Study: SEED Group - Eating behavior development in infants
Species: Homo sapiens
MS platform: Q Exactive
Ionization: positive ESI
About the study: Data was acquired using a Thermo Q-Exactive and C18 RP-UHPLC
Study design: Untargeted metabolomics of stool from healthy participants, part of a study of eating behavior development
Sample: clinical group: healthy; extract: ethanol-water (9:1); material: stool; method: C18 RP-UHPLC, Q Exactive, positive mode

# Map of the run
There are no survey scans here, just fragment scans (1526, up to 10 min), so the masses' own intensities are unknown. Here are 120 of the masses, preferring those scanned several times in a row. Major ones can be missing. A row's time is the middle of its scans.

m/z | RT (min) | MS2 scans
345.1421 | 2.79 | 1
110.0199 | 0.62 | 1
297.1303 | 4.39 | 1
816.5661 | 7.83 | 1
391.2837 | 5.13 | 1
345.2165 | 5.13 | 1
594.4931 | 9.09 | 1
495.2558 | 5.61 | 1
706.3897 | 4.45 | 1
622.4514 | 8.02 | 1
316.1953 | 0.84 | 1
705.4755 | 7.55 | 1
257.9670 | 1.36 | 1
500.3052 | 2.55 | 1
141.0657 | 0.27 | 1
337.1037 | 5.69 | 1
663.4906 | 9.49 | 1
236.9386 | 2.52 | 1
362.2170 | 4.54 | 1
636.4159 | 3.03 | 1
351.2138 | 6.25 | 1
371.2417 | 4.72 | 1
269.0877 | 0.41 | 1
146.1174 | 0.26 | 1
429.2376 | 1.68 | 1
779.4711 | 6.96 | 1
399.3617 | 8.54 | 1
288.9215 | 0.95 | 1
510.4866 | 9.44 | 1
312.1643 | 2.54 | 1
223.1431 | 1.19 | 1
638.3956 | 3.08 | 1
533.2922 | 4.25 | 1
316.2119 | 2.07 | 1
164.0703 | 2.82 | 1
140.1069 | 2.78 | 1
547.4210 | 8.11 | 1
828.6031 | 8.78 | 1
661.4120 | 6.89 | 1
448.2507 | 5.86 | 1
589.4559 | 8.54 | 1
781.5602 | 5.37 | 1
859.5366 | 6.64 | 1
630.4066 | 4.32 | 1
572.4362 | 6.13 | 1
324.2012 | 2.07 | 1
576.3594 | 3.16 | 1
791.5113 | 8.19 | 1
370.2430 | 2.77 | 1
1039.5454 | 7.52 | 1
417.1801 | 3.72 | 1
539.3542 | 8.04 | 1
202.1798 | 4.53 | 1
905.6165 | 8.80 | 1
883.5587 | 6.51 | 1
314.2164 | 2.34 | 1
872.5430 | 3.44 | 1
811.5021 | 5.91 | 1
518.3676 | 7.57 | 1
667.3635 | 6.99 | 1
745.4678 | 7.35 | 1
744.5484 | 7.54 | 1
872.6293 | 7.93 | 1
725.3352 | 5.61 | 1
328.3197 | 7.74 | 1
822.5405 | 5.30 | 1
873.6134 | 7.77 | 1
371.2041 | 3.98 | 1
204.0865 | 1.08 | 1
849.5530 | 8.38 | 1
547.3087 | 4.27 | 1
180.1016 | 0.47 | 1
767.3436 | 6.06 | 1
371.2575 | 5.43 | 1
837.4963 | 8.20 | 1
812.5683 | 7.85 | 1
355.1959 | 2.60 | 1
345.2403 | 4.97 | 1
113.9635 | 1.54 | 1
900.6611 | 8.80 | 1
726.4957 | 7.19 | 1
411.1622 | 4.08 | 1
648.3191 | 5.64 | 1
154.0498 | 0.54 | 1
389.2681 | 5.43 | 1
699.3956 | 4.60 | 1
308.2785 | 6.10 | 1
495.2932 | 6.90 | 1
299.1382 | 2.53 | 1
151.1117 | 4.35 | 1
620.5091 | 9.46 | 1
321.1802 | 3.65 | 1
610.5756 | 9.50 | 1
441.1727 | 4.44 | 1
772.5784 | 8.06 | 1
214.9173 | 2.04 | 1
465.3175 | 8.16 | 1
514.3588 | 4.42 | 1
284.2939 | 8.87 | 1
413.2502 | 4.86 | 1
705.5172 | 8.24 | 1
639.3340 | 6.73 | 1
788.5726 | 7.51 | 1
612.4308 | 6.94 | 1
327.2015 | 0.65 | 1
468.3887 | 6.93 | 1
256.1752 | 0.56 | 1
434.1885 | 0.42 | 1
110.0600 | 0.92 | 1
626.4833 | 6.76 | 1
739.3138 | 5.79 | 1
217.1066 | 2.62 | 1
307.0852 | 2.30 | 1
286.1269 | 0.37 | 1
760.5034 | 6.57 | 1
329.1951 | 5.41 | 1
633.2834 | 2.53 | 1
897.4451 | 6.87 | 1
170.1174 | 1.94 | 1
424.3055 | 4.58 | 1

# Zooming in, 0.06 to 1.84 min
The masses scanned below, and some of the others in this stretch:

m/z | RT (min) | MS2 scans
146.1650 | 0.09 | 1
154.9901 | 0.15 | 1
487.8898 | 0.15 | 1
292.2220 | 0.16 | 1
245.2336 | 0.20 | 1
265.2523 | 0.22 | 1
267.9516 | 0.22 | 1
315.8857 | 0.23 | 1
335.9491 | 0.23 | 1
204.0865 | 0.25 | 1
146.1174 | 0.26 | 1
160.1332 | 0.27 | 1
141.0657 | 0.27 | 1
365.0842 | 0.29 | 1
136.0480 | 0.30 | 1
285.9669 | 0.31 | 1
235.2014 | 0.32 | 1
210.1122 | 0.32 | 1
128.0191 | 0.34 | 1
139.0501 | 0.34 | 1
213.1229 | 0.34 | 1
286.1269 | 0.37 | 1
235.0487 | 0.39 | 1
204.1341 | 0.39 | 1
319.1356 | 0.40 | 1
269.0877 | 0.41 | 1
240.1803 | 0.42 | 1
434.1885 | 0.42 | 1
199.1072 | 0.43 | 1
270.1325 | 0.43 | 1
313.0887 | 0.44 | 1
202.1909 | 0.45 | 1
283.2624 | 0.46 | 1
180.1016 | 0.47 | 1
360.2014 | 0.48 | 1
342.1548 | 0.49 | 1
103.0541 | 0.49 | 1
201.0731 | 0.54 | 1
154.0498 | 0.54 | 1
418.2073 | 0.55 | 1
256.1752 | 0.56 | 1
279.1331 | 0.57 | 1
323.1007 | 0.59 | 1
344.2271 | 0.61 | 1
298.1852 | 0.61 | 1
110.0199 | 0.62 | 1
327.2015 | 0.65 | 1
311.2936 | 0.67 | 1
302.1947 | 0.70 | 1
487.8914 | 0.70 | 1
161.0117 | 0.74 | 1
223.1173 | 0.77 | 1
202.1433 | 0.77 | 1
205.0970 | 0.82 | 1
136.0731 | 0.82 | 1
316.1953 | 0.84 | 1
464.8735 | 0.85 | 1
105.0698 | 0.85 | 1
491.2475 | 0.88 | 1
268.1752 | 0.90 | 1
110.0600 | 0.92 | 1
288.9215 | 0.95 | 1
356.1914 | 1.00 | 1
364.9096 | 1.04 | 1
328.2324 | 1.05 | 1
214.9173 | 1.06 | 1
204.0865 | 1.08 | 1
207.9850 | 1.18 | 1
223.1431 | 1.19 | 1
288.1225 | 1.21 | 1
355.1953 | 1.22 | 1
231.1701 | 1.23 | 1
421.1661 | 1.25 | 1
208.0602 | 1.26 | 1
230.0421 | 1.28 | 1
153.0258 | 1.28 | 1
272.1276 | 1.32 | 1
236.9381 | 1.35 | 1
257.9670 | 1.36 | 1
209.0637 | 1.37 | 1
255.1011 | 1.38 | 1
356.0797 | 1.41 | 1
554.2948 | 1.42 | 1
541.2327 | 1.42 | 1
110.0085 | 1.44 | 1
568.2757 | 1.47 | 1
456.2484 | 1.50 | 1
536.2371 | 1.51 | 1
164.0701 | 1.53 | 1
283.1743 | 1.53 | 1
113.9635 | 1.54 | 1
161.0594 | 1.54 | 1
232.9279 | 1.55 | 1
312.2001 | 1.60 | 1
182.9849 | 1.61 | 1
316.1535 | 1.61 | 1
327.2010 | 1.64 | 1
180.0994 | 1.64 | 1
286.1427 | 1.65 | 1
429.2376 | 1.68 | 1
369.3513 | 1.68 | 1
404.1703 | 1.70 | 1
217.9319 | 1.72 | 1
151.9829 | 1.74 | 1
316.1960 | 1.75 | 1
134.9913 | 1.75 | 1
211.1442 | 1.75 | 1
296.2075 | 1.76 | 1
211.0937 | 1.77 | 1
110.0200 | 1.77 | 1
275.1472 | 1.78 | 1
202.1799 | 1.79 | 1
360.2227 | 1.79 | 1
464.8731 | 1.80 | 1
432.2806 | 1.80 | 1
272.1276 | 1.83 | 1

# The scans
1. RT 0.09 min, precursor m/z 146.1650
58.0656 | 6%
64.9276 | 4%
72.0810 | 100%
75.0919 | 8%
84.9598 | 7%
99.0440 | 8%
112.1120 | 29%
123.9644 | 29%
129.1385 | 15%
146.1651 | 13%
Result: Tentatively spermidine, NCCCCNCCCN (C7H19N3, [M+H]+). This scan alone may not settle the call. Estimated probability 0.54.
Annotated peaks:
  58.0656: C3H8N+
  72.0810: C4H10N+
  75.0919: C3H11N2+
  129.1385: C7H17N2+
  146.1651: C7H20N3+ precursor
Ranked candidates for C7H19N3 [M+H]+:
  spermidine, NCCCCNCCCN 54%
  none of these 46%

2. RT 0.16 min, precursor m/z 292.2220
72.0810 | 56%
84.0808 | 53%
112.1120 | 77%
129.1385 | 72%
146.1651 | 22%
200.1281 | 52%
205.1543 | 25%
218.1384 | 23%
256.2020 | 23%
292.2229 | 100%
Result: Ion formula probably C13H30N3O4+. Estimated probability 0.69.
Annotated peaks:
  72.0810: C4H10N+
  84.0808: C5H10N+
  112.1120: C7H14N+
  129.1385: C7H17N2+
  146.1651: C7H20N3+
  200.1281: C10H18NO3+
  205.1543: C9H21N2O3+
  218.1384: C10H20NO4+
  256.2020: C13H26N3O2+
  292.2229: C13H30N3O4+ precursor

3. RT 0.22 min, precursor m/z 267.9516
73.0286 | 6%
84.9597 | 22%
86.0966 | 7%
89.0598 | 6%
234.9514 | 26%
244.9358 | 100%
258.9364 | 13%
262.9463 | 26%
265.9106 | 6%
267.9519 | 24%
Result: Reads as inorganic or metal-containing ion. Estimated probability 0.80.

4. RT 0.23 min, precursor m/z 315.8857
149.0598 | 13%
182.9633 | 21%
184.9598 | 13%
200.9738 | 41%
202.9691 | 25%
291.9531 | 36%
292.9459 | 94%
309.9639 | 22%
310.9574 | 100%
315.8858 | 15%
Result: Reads as inorganic or metal-containing ion. Estimated probability 0.80.

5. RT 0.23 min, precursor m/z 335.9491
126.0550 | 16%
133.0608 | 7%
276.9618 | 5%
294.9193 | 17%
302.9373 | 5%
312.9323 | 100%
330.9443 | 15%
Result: Reads as inorganic or metal-containing ion. This scan alone may not settle the call. Estimated probability 0.78.

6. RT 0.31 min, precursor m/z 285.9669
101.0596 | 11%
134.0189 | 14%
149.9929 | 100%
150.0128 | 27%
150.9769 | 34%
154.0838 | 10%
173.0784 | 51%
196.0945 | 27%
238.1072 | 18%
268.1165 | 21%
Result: No annotation.

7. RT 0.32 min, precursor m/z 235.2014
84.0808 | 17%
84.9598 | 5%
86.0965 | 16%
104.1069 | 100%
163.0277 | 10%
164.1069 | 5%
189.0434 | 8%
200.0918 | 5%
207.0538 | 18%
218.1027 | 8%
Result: Ion formula probably C11H27N2O3+. Estimated probability 0.60.
Annotated peaks:
  84.0808: C5H10N+
  86.0965: C5H12N+
  104.1069: C5H14NO+

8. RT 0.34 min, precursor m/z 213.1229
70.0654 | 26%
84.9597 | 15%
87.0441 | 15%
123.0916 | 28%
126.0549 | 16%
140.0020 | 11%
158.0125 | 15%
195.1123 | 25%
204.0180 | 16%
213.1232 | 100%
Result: Ion C10H17N2O3+, likely [M+H]+ of C10H16N2O3; structure open. Estimated probability 0.75.
Annotated peaks:
  70.0654: C4H8N+
  87.0441: C4H7O2+
  123.0916: C7H11N2+
  126.0549: C6H8NO2+
  195.1123: C10H15N2O2+
  213.1232: C10H17N2O3+ precursor

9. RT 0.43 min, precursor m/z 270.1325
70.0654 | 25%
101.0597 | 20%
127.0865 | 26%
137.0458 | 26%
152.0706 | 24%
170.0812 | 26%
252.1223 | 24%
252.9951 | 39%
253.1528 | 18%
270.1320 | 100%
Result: Ion formula probably C13H20NO5+. This ion alone may not settle the call. Estimated probability 0.66.
Annotated peaks:
  70.0654: C4H8N+
  101.0597: C5H9O2+
  152.0706: C8H10NO2+
  170.0812: C8H12NO3+
  252.1223: C13H18NO4+
  270.1320: C13H20NO5+ precursor

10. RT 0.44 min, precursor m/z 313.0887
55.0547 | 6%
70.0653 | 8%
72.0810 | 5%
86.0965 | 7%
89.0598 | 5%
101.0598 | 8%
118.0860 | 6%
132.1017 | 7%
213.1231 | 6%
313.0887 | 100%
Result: Fragments with one fitting formula: 132.1017 C6H14NO2+, 118.0860 C5H12NO2+, 101.0598 C5H9O2+, 89.0598 C4H9O2+, 86.0965 C5H12N+, 72.0810 C4H10N+, 70.0653 C4H8N+, 55.0547 C4H7+. Often a marker: 89.0598 (polyethylene glycol unit), 86.0965 (leucine or isoleucine immonium), 70.0653 (proline immonium); isomers are possible.

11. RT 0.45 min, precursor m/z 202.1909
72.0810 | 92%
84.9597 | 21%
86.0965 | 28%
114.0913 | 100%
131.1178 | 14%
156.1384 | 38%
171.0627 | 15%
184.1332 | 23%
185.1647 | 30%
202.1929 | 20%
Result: Ion C10H24N3O+, likely [M+H]+ of C10H23N3O; structure open. Estimated probability 0.96.
Annotated peaks:
  72.0810: C4H10N+
  86.0965: C5H12N+
  114.0913: C6H12NO+
  131.1178: C6H15N2O+
  156.1384: C9H18NO+
  185.1647: C10H21N2O+
  202.1929: C10H24N3O+ precursor
Ranked candidates for C10H23N3O [M+H]+:
  N-[4-(4-aminobutylamino)butyl]acetamide, CC(=O)NCCCCNCCCCN 11%
  N-[3-(4-aminobutylamino)propyl]propanamide, CCC(=O)NCCCNCCCCN (in silico) 3%
  none of these 86%

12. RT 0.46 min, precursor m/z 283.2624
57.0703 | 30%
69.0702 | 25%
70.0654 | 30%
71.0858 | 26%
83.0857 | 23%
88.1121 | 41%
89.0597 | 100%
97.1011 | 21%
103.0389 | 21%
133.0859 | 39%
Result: Fragments with one fitting formula: 97.1011 C7H13+, 89.0597 C4H9O2+, 83.0857 C6H11+, 71.0858 C5H11+, 70.0654 C4H8N+, 69.0702 C5H9+, 57.0703 C4H9+. Often a marker: 89.0597 (polyethylene glycol unit), 70.0654 (proline immonium); isomers are possible.

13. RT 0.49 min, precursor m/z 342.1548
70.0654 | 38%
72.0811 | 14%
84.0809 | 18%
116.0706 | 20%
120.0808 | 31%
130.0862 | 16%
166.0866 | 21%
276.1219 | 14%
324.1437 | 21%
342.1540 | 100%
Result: Ion formula probably C16H24NO7+. Estimated probability 0.59.
Annotated peaks:
  70.0654: C4H8N+
  72.0811: C4H10N+
  84.0809: C5H10N+
  116.0706: C5H10NO2+
  120.0808: C8H10N+
  130.0862: C6H12NO2+
  166.0866: C9H12NO2+
  276.1219: C15H18NO4+
  324.1437: C16H22NO6+
  342.1540: C16H24NO7+ precursor

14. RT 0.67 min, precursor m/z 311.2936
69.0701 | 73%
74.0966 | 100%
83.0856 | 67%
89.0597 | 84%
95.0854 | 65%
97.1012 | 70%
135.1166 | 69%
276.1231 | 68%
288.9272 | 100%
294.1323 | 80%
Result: Fragments with one fitting formula: 97.1012 C7H13+, 95.0854 C7H11+, 89.0597 C4H9O2+, 83.0856 C6H11+, 74.0966 C4H12N+, 69.0701 C5H9+. Often a marker: 89.0597 (polyethylene glycol unit); isomers are possible.

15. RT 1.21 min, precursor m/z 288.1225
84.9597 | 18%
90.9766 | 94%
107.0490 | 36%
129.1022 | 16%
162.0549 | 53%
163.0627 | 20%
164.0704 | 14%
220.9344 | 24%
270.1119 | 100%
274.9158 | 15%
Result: Composition C16H18NO4+; not identified further. Estimated probability 0.99.
Annotated peaks:
  107.0490: C7H7O+
  162.0549: C9H8NO2+
  163.0627: C9H9NO2+•
  164.0704: C9H10NO2+
  270.1119: C16H16NO3+
Ranked candidates for C16H17NO4 [M+H]+:
  Noroxymorphone, O=C1CCC2(O)C3Cc4ccc(O)c5c4C2(CCN3)C1O5 33%
  Hamayne, OC1C=CC23c4cc5c(cc4CN(CC2O)C3C1)OCO5 5%
  none of these 62%

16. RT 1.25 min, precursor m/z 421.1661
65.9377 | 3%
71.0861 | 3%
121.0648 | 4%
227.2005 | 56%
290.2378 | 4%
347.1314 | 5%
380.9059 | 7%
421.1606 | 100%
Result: Candidate ion formulas, none certain: C16H30NaO11+ 0.10. Fragments with one fitting formula: 121.0648 C8H9O+, 71.0861 C5H11+.

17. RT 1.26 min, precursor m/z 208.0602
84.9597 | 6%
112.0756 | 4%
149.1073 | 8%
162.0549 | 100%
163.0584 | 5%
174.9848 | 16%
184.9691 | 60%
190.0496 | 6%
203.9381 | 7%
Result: Ion C10H10NO4+, likely [M+H]+ of C10H9NO4; structure open. Estimated probability 0.94.
Annotated peaks:
  162.0549: C9H8NO2+
  190.0496: C10H8NO3+
Ranked candidates for C10H9NO4 [M+H]+:
  2-(6-hydroxy-2-oxo-1,3-dihydroindol-3-yl)acetic acid, O=C(O)CC1C(=O)Nc2cc(O)ccc21 15%
  2-(5-hydroxy-2-oxo-1,3-dihydroindol-3-yl)acetic acid, O=C(O)CC1C(=O)Nc2ccc(O)cc21 (in silico) 7%
  2-(7-hydroxy-2-oxo-1,3-dihydroindol-3-yl)acetic acid, O=C(O)CC1C(=O)Nc2c(O)cccc21 4%
  none of these 74%

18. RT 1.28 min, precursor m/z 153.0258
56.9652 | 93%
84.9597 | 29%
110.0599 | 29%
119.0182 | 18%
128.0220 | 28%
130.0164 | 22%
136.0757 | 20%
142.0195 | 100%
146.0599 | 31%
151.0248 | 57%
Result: No annotation.

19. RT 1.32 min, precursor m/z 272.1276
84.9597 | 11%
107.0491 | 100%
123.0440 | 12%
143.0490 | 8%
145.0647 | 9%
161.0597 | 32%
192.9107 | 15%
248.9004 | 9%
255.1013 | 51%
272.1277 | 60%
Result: [M+H]+ of C16H17NO3. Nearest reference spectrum Higenamine, Oc1ccc(CC2NCCc3cc(O)c(O)cc32)cc1; the fit is partial, so an isomer is as likely.
Annotated peaks:
  107.0491: C7H7O+
  123.0440: C7H7O2+
  143.0490: C10H7O+
  145.0647: C10H9O+
  161.0597: C10H9O2+
  255.1013: C16H15O3+
  272.1277: C16H18NO3+ precursor

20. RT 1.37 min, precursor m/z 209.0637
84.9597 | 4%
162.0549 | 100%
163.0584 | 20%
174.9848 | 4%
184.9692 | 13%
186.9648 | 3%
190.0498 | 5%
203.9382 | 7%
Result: Ion C10H10NO4+, likely [M+H]+ of C10H9NO4; structure open. The selected precursor is its M+1 isotope peak. Estimated probability 0.91.

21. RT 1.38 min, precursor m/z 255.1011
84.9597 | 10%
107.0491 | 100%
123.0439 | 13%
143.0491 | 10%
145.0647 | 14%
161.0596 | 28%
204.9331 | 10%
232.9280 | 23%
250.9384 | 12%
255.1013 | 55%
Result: Appears at about the same time as scan 19, and together they fit one molecule, C16H17NO3, as [M+H]+ there and [M+H-NH3]+ here. The ion is then C16H15O3+.
Annotated peaks:
  107.0491: C7H7O+
  123.0439: C7H7O2+
  143.0491: C10H7O+
  145.0647: C10H9O+
  161.0596: C10H9O2+
  255.1013: C16H15O3+ precursor

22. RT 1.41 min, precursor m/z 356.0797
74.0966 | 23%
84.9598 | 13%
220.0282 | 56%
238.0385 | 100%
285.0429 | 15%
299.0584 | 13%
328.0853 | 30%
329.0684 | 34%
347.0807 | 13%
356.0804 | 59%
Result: Ion formula probably C18H15ClN3O3+. Estimated probability 0.59.
Annotated peaks:
  220.0282: C12H9ClO2+•
  238.0385: C10H9ClN3O2+
  285.0429: C15H10ClN2O2+
  299.0584: C16H12ClN2O2+
  328.0853: C17H15ClN3O2+
  329.0684: C17H14ClN2O3+
  356.0804: C18H15ClN3O3+ precursor

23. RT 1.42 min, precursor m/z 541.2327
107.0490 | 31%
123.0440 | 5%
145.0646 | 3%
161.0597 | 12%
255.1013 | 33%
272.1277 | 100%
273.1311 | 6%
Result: Candidate ion formulas, none certain: C32H33N2O6+ 0.47. Fragments with one fitting formula: 107.0490 C7H7O+.

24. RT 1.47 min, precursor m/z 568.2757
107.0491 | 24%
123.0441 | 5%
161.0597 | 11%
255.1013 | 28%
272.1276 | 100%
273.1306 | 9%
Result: Fragments with one fitting formula: 107.0491 C7H7O+.

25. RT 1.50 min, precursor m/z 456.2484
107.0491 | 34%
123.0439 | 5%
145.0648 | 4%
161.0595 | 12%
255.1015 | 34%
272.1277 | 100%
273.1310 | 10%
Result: Ion C25H34N3O5+, likely [M+H]+ of C25H33N3O5; structure open. Estimated probability 0.76.
Annotated peaks:
  107.0491: C7H7O+
  123.0439: C7H7O2+
  161.0595: C10H9O2+
  255.1015: C16H15O3+
  272.1277: C16H18NO3+

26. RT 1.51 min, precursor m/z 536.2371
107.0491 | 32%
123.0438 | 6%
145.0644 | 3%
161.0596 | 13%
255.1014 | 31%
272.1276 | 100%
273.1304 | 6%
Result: Fragments with one fitting formula: 123.0438 C7H7O2+, 107.0491 C7H7O+.

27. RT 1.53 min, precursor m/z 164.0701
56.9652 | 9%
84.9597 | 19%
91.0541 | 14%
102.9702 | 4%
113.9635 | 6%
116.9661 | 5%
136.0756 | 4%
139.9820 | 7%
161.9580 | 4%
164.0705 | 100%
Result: Losses from the precursor: CO to 136.0756. Fragments with one fitting formula: 136.0756 C8H10NO+, 91.0541 C7H7+. Often a marker: 136.0756 (tyrosine immonium), 91.0541 (benzyl or tropylium); isomers are possible.

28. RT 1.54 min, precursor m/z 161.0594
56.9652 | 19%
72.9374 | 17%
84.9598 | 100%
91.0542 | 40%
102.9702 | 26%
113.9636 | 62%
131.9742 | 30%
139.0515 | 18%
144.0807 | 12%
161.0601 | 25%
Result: Ion formula probably C10H9O2+. Much of the strong signal is not assigned to this ion.

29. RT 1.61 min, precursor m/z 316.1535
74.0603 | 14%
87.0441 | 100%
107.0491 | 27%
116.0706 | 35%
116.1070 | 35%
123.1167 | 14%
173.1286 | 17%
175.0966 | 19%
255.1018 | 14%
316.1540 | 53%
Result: Ion formula probably C18H22NO4+. Estimated probability 0.83.
Annotated peaks:
  74.0603: C3H8NO+
  87.0441: C4H7O2+
  107.0491: C7H7O+
  116.0706: C5H10NO2+
  116.1070: C6H14NO+
  123.1167: C9H15+
  175.0966: C8H15O4+
  255.1018: C16H15O3+
  316.1540: C18H22NO4+ precursor

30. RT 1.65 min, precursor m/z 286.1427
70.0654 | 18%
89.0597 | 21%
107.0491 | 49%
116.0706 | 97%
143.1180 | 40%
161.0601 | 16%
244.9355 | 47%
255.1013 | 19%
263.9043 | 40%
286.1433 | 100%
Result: Losses from the precursor: CH5N to 255.1013. Fragments with one fitting formula: 143.1180 C7H15N2O+, 116.0706 C5H10NO2+, 107.0491 C7H7O+, 89.0597 C4H9O2+, 70.0654 C4H8N+. Often a marker: 89.0597 (polyethylene glycol unit), 70.0654 (proline immonium); isomers are possible.

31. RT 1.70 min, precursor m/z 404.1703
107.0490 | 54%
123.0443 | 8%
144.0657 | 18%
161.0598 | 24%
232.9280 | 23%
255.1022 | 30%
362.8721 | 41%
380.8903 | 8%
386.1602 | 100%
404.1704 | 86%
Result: Ion formula probably C21H26NO7+. Estimated probability 0.66.
Annotated peaks:
  107.0490: C7H7O+
  123.0443: C7H7O2+
  144.0657: C6H10NO3+
  161.0598: C10H9O2+
  255.1022: C16H15O3+
  386.1602: C21H24NO6+
  404.1704: C21H26NO7+ precursor

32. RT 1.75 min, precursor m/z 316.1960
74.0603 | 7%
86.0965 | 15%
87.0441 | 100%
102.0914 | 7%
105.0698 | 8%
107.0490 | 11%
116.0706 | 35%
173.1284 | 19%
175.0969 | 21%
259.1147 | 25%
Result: Fragments with one fitting formula: 173.1284 C8H17N2O2+, 116.0706 C5H10NO2+, 107.0490 C7H7O+, 105.0698 C8H9+, 102.0914 C5H12NO+, 87.0441 C4H7O2+, 86.0965 C5H12N+, 74.0603 C3H8NO+.

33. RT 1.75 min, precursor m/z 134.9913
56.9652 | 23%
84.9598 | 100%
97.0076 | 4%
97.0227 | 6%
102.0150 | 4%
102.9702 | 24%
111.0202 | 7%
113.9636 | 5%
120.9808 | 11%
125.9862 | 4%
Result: Reads as inorganic or metal-containing ion. This scan alone may not settle the call. Estimated probability 0.78.

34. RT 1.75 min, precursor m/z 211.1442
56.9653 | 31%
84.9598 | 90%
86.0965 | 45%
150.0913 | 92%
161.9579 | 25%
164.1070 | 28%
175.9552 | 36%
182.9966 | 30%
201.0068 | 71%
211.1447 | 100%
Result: Ion C11H19N2O2+, likely [M+NH4]+ of C11H15NO2; structure open.

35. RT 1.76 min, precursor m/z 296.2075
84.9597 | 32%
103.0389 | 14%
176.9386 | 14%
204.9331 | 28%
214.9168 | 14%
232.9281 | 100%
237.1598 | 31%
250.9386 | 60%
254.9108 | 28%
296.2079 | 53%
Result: Reads as inorganic or metal-containing ion. Estimated probability 0.80.

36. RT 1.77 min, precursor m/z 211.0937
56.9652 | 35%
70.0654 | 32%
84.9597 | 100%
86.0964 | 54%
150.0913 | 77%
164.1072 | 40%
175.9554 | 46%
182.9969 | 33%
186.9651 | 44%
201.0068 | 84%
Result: Unknown.

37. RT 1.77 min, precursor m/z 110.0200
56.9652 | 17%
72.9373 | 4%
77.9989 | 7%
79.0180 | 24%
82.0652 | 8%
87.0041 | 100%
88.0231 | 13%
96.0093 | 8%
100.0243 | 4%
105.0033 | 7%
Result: Reads as inorganic or metal-containing ion. This scan alone may not settle the call. Estimated probability 0.89.

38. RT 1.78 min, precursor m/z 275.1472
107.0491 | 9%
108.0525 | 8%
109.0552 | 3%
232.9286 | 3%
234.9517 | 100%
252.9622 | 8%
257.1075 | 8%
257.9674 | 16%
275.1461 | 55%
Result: Reads as inorganic or metal-containing ion. Estimated probability 0.80.

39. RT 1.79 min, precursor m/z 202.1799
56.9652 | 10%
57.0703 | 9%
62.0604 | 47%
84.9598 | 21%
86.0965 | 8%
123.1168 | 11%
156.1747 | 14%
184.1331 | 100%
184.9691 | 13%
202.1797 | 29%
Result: Ion C11H24NO2+, likely [M+H]+ of C11H23NO2; structure open. Much of the strong signal is not assigned to this ion.

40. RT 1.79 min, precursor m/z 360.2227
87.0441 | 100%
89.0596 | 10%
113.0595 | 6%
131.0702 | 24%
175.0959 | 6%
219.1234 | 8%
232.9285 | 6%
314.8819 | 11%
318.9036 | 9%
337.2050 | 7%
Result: Fragments with one fitting formula: 131.0702 C6H11O3+, 113.0595 C6H9O2+, 89.0596 C4H9O2+, 87.0441 C4H7O2+.

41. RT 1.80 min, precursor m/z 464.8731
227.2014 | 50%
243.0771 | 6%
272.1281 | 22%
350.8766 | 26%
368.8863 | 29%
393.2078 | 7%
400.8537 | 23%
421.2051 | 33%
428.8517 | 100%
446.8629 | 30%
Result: Reads as inorganic or metal-containing ion. Estimated probability 0.80.

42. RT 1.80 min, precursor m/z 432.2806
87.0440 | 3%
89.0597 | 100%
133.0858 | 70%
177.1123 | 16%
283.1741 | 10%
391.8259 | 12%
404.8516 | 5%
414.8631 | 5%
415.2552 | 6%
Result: Likely Nonaethylene glycol, OCCOCCOCCOCCOCCOCCOCCOCCOCCO (C18H38O10, [M+NH4]+). Estimated probability 0.86.
Annotated peaks:
  89.0597: C4H9O2+
  177.1123: C8H17O4+
  283.1741: C12H27O7+
  415.2552: C18H39O10+
Ranked candidates for C18H38O10 [M+NH4]+:
  Nonaethylene glycol, OCCOCCOCCOCCOCCOCCOCCOCCOCCO 86%
  none of these 14%

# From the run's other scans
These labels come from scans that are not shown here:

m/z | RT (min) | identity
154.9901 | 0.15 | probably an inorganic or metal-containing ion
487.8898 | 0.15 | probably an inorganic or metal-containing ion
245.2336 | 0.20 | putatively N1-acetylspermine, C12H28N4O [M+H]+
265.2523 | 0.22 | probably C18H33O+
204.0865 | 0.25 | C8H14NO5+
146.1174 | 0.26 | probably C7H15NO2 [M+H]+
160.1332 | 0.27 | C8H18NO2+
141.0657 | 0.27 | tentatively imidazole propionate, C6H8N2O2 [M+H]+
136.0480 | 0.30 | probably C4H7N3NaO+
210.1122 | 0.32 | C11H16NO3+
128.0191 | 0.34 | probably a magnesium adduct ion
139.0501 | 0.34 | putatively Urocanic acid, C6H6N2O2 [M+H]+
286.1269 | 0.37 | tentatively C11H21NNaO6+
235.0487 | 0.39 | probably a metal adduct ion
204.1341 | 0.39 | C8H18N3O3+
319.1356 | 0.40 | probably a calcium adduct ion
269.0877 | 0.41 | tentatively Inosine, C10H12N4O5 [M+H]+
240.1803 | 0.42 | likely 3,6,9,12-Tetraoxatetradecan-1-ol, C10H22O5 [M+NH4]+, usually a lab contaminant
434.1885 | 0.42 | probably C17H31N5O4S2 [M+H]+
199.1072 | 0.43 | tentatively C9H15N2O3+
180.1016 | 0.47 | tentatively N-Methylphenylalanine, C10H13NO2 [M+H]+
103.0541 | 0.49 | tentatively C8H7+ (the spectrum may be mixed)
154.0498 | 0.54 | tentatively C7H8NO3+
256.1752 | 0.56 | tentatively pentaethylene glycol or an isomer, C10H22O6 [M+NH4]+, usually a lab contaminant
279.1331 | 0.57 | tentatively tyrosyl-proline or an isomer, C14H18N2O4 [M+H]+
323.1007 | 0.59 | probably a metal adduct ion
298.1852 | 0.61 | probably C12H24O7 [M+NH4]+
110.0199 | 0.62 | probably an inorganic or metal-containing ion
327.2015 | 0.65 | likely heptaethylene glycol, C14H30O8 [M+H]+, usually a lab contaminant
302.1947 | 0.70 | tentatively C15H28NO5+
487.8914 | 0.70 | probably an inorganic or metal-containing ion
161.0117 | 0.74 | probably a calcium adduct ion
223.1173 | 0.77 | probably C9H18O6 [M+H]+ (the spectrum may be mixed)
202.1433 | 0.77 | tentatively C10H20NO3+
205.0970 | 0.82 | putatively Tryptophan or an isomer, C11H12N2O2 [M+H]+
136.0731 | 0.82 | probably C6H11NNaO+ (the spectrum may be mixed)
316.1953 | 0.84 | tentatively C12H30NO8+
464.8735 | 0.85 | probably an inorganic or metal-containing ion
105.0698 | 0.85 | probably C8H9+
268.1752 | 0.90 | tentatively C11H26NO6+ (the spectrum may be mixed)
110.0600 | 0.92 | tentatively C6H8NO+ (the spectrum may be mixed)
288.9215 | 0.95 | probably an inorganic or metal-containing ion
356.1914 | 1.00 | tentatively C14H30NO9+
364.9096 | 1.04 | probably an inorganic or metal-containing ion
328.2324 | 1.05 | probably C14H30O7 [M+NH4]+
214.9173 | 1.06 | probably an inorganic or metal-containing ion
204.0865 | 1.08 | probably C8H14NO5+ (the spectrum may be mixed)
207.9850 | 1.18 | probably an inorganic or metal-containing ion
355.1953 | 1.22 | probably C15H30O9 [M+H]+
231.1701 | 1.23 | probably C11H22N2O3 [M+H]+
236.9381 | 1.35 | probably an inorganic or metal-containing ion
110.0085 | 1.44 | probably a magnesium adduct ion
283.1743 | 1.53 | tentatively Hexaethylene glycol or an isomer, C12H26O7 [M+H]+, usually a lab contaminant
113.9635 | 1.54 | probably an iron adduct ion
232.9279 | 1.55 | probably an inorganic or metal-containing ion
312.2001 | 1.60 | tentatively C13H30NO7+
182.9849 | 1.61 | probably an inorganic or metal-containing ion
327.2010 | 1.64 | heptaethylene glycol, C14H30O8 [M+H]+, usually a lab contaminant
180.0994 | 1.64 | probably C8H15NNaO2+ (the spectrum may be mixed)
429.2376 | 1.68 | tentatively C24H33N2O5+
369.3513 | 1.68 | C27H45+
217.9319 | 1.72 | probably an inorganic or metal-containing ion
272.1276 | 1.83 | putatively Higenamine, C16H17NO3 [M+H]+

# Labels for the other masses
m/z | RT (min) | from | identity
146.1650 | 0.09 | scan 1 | tentatively spermidine, C7H19N3 [M+H]+
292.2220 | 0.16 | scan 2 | tentatively C13H30N3O4+
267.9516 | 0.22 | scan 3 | probably an inorganic or metal-containing ion
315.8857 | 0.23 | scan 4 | probably an inorganic or metal-containing ion
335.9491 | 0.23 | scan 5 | probably an inorganic or metal-containing ion
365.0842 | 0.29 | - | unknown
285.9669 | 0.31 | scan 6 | unknown
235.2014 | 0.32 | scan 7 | tentatively C11H27N2O3+
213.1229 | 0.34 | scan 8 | probably C10H16N2O3 [M+H]+
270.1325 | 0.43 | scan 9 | tentatively C13H20NO5+
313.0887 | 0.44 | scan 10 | unknown
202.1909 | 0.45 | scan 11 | probably C10H23N3O [M+H]+
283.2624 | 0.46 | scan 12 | unknown
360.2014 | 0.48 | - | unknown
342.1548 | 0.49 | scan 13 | tentatively C16H24NO7+
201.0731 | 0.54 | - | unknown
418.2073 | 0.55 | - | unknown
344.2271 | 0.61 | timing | probably [M+NH4]+ of the molecule that gives 327.2015 (likely heptaethylene glycol), usually a lab contaminant
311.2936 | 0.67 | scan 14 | unknown
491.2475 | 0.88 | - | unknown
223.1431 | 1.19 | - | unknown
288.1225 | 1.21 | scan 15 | C16H18NO4+
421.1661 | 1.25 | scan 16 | unknown
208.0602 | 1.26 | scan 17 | probably C10H9NO4 [M+H]+
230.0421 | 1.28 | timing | probably [M+Na]+ of the molecule that gives 208.0602 (C10H9NO4)
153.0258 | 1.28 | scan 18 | unknown
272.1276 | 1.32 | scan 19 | tentatively Higenamine or an isomer, C16H17NO3 [M+H]+
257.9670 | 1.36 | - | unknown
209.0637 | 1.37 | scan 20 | perhaps an isotope peak of C10H10NO4+
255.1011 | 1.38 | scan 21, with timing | probably [M+H-NH3]+ of the molecule that gives 272.1276 (tentatively Higenamine or an isomer)
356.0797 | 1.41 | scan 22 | tentatively C18H15ClN3O3+
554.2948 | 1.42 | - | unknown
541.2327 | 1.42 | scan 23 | unknown
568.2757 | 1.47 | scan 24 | unknown
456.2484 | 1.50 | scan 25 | probably C25H33N3O5 [M+H]+
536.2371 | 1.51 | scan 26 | unknown
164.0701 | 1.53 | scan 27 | unknown
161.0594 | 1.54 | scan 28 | tentatively C10H9O2+ (the spectrum may be mixed)
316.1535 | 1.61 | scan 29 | tentatively C18H22NO4+
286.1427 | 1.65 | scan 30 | unknown
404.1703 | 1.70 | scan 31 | tentatively C21H26NO7+
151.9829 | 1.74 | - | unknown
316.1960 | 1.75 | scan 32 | unknown
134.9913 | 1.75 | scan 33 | probably an inorganic or metal-containing ion
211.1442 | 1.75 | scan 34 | probably C11H15NO2 [M+NH4]+
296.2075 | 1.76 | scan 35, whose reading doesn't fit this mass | unknown
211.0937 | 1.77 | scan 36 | unknown
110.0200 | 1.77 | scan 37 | probably an inorganic or metal-containing ion
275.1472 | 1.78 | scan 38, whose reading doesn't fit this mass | unknown
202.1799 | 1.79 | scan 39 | probably C11H23NO2 [M+H]+ (the spectrum may be mixed)
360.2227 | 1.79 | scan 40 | unknown
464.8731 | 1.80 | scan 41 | probably an inorganic or metal-containing ion
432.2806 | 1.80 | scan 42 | likely Nonaethylene glycol, C18H38O10 [M+NH4]+, usually a lab contaminant

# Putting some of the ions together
- At 0.65 min, 2 masses probably come from one molecule, likely heptaethylene glycol (C14H30O8), usually a lab contaminant: 327.2015 [M+H]+ and 344.2271 [M+NH4]+.
- At 1.26 min, 2 masses probably come from one molecule, C10H9NO4: 208.0602 [M+H]+ and 230.0421 [M+Na]+.
- At 1.32 min, 2 masses probably come from one molecule, tentatively Higenamine or an isomer (C16H17NO3): 272.1276 [M+H]+ and 255.1011 [M+H-NH3]+.